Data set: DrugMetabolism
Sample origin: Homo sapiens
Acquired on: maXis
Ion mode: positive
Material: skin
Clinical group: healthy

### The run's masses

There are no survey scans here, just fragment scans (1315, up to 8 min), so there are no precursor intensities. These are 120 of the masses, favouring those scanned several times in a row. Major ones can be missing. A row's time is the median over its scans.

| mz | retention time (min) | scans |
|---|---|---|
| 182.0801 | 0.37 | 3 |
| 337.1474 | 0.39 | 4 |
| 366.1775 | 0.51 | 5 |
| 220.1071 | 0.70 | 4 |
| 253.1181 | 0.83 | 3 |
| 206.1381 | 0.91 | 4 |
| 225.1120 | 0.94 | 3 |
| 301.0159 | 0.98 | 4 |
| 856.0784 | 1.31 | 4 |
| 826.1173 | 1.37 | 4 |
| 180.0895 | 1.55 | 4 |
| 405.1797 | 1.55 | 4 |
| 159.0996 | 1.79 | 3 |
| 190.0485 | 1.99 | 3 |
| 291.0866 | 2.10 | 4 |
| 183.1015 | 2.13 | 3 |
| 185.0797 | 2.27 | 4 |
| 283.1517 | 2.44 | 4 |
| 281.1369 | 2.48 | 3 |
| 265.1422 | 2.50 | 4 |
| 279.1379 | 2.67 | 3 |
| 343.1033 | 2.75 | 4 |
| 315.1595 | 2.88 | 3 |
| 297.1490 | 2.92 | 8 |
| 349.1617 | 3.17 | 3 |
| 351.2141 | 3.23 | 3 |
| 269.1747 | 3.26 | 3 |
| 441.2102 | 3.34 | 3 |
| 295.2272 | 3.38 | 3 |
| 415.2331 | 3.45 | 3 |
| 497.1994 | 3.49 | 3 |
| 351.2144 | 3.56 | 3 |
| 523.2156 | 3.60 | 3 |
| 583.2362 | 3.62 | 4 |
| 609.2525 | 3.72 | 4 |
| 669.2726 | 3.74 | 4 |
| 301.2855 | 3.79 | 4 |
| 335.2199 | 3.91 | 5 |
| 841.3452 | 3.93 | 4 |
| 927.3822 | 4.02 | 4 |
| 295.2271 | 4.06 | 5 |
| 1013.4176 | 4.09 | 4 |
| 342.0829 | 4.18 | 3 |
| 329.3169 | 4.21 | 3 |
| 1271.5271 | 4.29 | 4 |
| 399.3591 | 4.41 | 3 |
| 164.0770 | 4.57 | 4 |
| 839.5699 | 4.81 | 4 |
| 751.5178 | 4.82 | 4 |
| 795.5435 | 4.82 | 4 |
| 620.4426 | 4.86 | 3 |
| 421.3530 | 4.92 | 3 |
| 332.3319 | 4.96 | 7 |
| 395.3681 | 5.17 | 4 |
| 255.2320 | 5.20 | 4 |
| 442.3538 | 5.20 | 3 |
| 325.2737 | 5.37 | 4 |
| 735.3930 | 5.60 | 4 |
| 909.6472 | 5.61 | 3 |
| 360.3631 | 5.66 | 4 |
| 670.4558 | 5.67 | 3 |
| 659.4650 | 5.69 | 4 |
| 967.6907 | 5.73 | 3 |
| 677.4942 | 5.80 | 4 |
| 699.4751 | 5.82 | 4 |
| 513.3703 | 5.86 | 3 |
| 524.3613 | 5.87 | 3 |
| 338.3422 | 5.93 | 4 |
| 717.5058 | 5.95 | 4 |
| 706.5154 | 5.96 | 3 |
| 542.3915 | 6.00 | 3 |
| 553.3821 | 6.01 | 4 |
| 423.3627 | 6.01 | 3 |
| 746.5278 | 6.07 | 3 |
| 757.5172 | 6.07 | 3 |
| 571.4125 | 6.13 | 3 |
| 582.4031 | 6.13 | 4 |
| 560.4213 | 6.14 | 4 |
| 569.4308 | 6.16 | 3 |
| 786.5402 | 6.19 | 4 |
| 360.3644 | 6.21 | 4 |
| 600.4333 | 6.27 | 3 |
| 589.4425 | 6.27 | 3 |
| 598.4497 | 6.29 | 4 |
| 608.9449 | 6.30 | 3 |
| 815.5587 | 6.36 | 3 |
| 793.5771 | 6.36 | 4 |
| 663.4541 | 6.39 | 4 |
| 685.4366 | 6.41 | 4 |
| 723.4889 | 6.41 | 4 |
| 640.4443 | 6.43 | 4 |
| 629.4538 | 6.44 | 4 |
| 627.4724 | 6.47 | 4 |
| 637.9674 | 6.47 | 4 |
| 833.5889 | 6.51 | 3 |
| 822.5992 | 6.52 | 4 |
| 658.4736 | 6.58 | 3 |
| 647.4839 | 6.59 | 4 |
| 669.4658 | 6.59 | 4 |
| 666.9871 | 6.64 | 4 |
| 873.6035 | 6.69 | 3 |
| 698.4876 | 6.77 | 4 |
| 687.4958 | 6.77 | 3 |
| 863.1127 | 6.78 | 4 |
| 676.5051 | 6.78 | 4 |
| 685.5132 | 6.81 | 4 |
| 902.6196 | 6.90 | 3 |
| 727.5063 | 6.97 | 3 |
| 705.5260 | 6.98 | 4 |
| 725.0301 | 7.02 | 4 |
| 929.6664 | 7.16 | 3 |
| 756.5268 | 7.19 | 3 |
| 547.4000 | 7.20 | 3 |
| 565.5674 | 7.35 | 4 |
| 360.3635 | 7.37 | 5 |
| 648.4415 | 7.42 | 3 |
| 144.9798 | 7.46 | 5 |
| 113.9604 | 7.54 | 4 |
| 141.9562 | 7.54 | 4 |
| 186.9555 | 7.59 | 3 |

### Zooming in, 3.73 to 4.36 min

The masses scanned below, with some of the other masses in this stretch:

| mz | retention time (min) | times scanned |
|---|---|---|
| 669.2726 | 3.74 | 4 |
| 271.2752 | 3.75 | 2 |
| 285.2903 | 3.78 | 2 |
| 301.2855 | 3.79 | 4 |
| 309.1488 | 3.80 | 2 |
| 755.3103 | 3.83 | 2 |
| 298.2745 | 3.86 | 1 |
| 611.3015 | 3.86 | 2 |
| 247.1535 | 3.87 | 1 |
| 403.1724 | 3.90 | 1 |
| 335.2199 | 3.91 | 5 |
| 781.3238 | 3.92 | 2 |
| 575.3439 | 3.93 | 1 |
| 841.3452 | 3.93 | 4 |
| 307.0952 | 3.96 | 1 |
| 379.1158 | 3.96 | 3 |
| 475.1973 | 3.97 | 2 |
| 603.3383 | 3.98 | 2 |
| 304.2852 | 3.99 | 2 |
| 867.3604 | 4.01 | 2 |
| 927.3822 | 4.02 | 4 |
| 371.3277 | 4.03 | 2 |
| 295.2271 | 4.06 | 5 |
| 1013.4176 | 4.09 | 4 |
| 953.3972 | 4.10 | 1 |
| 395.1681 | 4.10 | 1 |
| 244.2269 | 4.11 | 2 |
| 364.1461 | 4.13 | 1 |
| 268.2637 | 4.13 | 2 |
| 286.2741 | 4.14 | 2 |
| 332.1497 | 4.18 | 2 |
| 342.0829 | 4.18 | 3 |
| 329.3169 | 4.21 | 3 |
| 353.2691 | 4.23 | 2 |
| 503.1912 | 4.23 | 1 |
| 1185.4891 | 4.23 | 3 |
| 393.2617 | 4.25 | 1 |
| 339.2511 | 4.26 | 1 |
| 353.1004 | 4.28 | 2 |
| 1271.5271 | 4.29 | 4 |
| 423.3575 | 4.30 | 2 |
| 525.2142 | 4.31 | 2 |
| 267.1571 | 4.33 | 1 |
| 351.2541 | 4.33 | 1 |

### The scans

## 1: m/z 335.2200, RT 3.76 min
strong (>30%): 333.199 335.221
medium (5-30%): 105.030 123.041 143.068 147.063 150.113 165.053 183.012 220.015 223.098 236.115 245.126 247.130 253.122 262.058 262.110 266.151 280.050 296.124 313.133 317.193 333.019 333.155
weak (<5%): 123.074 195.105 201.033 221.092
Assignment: Best ion formula, uncertain: C20H31O4+. A better scan would help confirm this.

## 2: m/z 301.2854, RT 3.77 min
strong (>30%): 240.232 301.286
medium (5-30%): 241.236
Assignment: Likely lauramidopropyl dimethylamine oxide, CCCCCCCCCCCC(=O)NCCC[N+](C)(C)[O-] or a close isomer (C17H36N2O2, [M+H]+). Class: Fatty Acyls.
Peak formulas, by exact mass: 301.286 C17H37N2O2+ precursor; 240.232 C15H30NO+ (loss of C2H7NO)

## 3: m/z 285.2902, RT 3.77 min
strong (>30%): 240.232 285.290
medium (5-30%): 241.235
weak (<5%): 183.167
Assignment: Likely N-[3-(Dimethylamino)propyl]dodecanamide, CCCCCCCCCCCC(=O)NCCCN(C)C or a close isomer (C17H36N2O, [M+H]+). Class: Fatty Acyls.
Peak formulas, by exact mass: 285.290 C17H37N2O+ precursor; 240.232 C15H30NO+ (loss of C2H7N)

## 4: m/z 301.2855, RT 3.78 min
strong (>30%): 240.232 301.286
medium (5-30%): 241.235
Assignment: Likely lauramidopropyl dimethylamine oxide, CCCCCCCCCCCC(=O)NCCC[N+](C)(C)[O-] or a close isomer (C17H36N2O2, [M+H]+). Class: Fatty Acyls.
Peak formulas, by exact mass: 301.286 C17H37N2O2+ precursor; 240.232 C15H30NO+ (loss of C2H7NO)

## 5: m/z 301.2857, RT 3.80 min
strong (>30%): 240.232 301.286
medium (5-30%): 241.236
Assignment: Tentatively lauramidopropyl dimethylamine oxide, CCCCCCCCCCCC(=O)NCCC[N+](C)(C)[O-] or a related isomer (C17H36N2O2, [M+H]+).
Peak formulas, by exact mass: 301.286 C17H37N2O2+ precursor; 240.232 C15H30NO+ (loss of C2H7NO)

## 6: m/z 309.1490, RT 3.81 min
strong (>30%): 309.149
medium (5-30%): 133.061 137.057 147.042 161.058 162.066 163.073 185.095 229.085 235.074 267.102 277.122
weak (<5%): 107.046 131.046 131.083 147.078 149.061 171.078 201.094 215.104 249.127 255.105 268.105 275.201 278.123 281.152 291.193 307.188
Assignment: Likely formula C20H20O3 ([M+H]+, ion C20H21O3+).
Peak formulas, by exact mass: 309.149 C20H21O3+ precursor; 281.152 C19H21O2+ (loss of CO); 277.122 C19H17O2+ (loss of CH4O); 267.102 C17H15O3+ (loss of C3H6); 249.127 C18H17O+ (loss of C2H4O2); 235.074 C16H11O2+ (loss of C4H10O); 229.085 C14H13O3+ (loss of C6H8); 215.104 C14H15O2+ (loss of C6H6O); 185.095 C13H13O+; 171.078 C12H11O+; 161.058 C10H9O2+; 147.078 C10H11O+; 147.042 C9H7O2+

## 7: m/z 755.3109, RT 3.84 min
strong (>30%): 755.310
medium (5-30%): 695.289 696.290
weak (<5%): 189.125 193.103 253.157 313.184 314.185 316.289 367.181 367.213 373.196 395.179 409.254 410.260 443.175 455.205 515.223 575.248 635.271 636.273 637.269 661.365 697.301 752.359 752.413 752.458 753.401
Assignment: Best ion formula, uncertain: C34H52NaO17+.
Peak formulas, by exact mass: 755.310 C34H52NaO17+ precursor; 515.223 C26H36NaO9+; 367.213 C20H31O6+; 313.184 C13H29O8+

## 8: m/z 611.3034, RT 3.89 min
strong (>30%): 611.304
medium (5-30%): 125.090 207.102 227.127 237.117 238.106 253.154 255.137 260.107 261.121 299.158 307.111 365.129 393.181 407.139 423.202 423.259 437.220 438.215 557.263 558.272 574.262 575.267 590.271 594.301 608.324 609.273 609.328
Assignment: Composition C29H48NaO12+; not identified further. Another ion of the same compound would help confirm this.

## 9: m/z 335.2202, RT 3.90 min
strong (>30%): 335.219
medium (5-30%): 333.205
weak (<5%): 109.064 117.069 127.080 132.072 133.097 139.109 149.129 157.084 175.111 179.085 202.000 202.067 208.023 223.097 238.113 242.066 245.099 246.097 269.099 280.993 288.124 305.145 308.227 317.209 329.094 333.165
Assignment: Best ion formula, uncertain: C20H31O4+. A better scan would help confirm this.

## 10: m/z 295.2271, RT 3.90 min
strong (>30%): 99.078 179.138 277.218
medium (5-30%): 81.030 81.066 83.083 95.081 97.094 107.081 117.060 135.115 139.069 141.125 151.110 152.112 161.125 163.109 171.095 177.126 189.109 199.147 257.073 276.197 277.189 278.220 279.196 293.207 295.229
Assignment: Composition C18H31O3+; not identified further. Much of the strong signal is not assigned to this ion.

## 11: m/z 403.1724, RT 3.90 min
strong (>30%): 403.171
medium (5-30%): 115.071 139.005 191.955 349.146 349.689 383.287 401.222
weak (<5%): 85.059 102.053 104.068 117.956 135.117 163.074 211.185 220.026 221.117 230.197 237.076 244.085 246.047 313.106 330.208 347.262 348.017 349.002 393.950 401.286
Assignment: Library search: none. No formula scored well. Low-mass fragments fit 135.117 C10H15+, 104.068 C4H10NO2+, 102.053 C4H8NO2+.

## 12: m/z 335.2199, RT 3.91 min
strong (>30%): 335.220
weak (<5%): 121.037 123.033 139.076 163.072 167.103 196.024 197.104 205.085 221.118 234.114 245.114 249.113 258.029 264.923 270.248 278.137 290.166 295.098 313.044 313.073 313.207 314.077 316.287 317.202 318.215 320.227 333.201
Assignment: Best ion formula, uncertain: C18H32NaO4+. A better scan would help confirm this.

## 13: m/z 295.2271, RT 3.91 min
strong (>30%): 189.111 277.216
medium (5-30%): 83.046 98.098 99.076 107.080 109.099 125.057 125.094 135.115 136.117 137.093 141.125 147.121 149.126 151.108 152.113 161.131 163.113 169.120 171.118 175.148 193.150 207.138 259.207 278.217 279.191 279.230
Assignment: Composition C18H31O3+; not identified further.

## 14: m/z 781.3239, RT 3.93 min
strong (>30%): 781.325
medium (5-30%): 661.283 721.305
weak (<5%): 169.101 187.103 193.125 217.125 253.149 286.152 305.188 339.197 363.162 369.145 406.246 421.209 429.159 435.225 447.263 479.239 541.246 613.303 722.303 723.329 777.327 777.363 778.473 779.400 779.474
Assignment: Best ion formula, uncertain: C36H54NaO17+.
Peak formulas, by exact mass: 781.325 C36H54NaO17+ precursor; 435.225 C20H35O10+; 169.101 C13H13+

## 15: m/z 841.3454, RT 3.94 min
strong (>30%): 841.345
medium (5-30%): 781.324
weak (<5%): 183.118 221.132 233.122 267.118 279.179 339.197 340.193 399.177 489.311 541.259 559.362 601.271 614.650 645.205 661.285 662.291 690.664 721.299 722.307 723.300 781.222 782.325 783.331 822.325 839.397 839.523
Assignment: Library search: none. No formula scored well. Mass differences fit C2H4O2 to 781.324, C6H12O6 to 661.285.

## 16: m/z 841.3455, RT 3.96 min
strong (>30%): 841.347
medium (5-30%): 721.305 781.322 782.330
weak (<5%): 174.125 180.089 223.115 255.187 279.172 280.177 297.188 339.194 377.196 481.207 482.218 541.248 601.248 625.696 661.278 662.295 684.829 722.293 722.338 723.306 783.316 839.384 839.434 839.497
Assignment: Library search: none. No formula scored well. Mass differences fit C2H4O2 to 781.322, C6H12O6 to 661.278.

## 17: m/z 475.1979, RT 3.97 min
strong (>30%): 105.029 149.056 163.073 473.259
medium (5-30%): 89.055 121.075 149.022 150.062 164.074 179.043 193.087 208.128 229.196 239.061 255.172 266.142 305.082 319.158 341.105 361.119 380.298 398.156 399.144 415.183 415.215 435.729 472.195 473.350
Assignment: Best ion formula, uncertain: C25H31O9+. A better scan would help confirm this.

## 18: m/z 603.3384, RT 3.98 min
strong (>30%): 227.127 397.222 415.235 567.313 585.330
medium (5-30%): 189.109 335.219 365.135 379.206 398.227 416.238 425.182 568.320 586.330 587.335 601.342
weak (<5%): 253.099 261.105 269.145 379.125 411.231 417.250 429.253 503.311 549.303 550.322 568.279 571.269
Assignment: Best ion formula, uncertain: C30H51O12+.
Peak formulas, by exact mass: 585.330 C30H49O11+ (loss of H2O); 567.313 C30H47O10+ (loss of 2 H2O); 417.250 C21H37O8+; 415.235 C21H35O8+; 397.222 C21H33O7+; 379.206 C21H31O6+; 379.125 C15H23O11+; 335.219 C20H31O4+; 227.127 C12H19O4+; 189.109 C9H17O4+

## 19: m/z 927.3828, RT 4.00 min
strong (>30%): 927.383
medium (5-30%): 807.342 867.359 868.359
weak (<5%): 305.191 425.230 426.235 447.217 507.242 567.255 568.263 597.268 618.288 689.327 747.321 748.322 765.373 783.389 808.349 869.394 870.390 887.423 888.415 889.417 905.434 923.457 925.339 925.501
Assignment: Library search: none. No formula scored well. Mass differences fit C2H4O2 to 867.359, C6H12O6 to 747.321.

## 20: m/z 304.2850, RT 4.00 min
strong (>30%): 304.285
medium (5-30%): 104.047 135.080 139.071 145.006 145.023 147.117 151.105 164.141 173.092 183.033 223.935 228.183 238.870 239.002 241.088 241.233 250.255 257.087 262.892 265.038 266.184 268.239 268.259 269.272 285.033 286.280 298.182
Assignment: Best ion formula, uncertain: C17H38NO3+. A better scan would help confirm this.

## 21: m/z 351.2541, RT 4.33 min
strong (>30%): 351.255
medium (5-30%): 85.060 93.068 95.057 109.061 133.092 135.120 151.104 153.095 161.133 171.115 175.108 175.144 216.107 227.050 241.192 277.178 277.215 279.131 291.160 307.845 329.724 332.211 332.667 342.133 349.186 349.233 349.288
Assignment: Best ion formula, uncertain: C21H35O4+. A better scan would help confirm this.

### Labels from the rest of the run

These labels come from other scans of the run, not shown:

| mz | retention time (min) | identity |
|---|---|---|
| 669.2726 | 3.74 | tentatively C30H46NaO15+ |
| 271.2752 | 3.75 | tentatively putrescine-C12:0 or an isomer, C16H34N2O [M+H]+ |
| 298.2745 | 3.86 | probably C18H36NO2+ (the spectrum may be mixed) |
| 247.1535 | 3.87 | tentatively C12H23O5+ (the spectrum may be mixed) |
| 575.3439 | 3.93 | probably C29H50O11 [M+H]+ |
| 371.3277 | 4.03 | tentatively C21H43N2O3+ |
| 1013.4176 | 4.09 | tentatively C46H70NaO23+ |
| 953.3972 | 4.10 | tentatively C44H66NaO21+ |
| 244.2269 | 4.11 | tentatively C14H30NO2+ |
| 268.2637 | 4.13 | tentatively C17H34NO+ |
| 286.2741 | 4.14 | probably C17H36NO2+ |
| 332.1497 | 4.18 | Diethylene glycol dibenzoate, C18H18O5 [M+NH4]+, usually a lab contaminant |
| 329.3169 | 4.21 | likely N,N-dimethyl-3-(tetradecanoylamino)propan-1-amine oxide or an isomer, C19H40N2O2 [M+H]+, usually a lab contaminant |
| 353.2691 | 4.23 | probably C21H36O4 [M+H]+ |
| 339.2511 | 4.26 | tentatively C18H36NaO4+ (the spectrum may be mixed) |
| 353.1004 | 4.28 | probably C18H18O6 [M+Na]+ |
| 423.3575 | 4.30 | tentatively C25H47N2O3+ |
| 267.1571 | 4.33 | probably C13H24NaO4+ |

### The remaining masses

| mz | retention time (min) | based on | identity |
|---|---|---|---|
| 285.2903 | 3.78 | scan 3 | likely N-[3-(Dimethylamino)propyl]dodecanamide or an isomer, C17H36N2O [M+H]+, usually a lab contaminant |
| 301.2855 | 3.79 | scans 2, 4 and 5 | likely lauramidopropyl dimethylamine oxide or an isomer, C17H36N2O2 [M+H]+, usually a lab contaminant |
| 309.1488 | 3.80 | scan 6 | probably C20H20O3 [M+H]+ |
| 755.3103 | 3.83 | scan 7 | tentatively C34H52NaO17+ |
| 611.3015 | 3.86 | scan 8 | probably C29H48NaO12+ |
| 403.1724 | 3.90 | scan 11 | unassigned |
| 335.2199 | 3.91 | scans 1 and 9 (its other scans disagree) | tentatively C20H31O4+ |
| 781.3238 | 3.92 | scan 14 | tentatively C36H54NaO17+ |
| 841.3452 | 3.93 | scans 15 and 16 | unassigned |
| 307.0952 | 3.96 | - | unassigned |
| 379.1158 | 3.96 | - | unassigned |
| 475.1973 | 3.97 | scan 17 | tentatively C25H31O9+ |
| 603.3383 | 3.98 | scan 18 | tentatively C30H51O12+ |
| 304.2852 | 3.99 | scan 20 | tentatively C17H38NO3+ |
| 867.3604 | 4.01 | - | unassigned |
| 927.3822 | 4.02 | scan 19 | unassigned |
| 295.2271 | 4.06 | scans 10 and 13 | probably C18H31O3+ (the spectrum may be mixed) |
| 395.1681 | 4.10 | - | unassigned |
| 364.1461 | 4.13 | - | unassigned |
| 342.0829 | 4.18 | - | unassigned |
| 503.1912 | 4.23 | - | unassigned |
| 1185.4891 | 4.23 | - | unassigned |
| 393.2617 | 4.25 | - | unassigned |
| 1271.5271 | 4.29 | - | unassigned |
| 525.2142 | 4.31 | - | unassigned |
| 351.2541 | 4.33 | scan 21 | tentatively C21H35O4+ |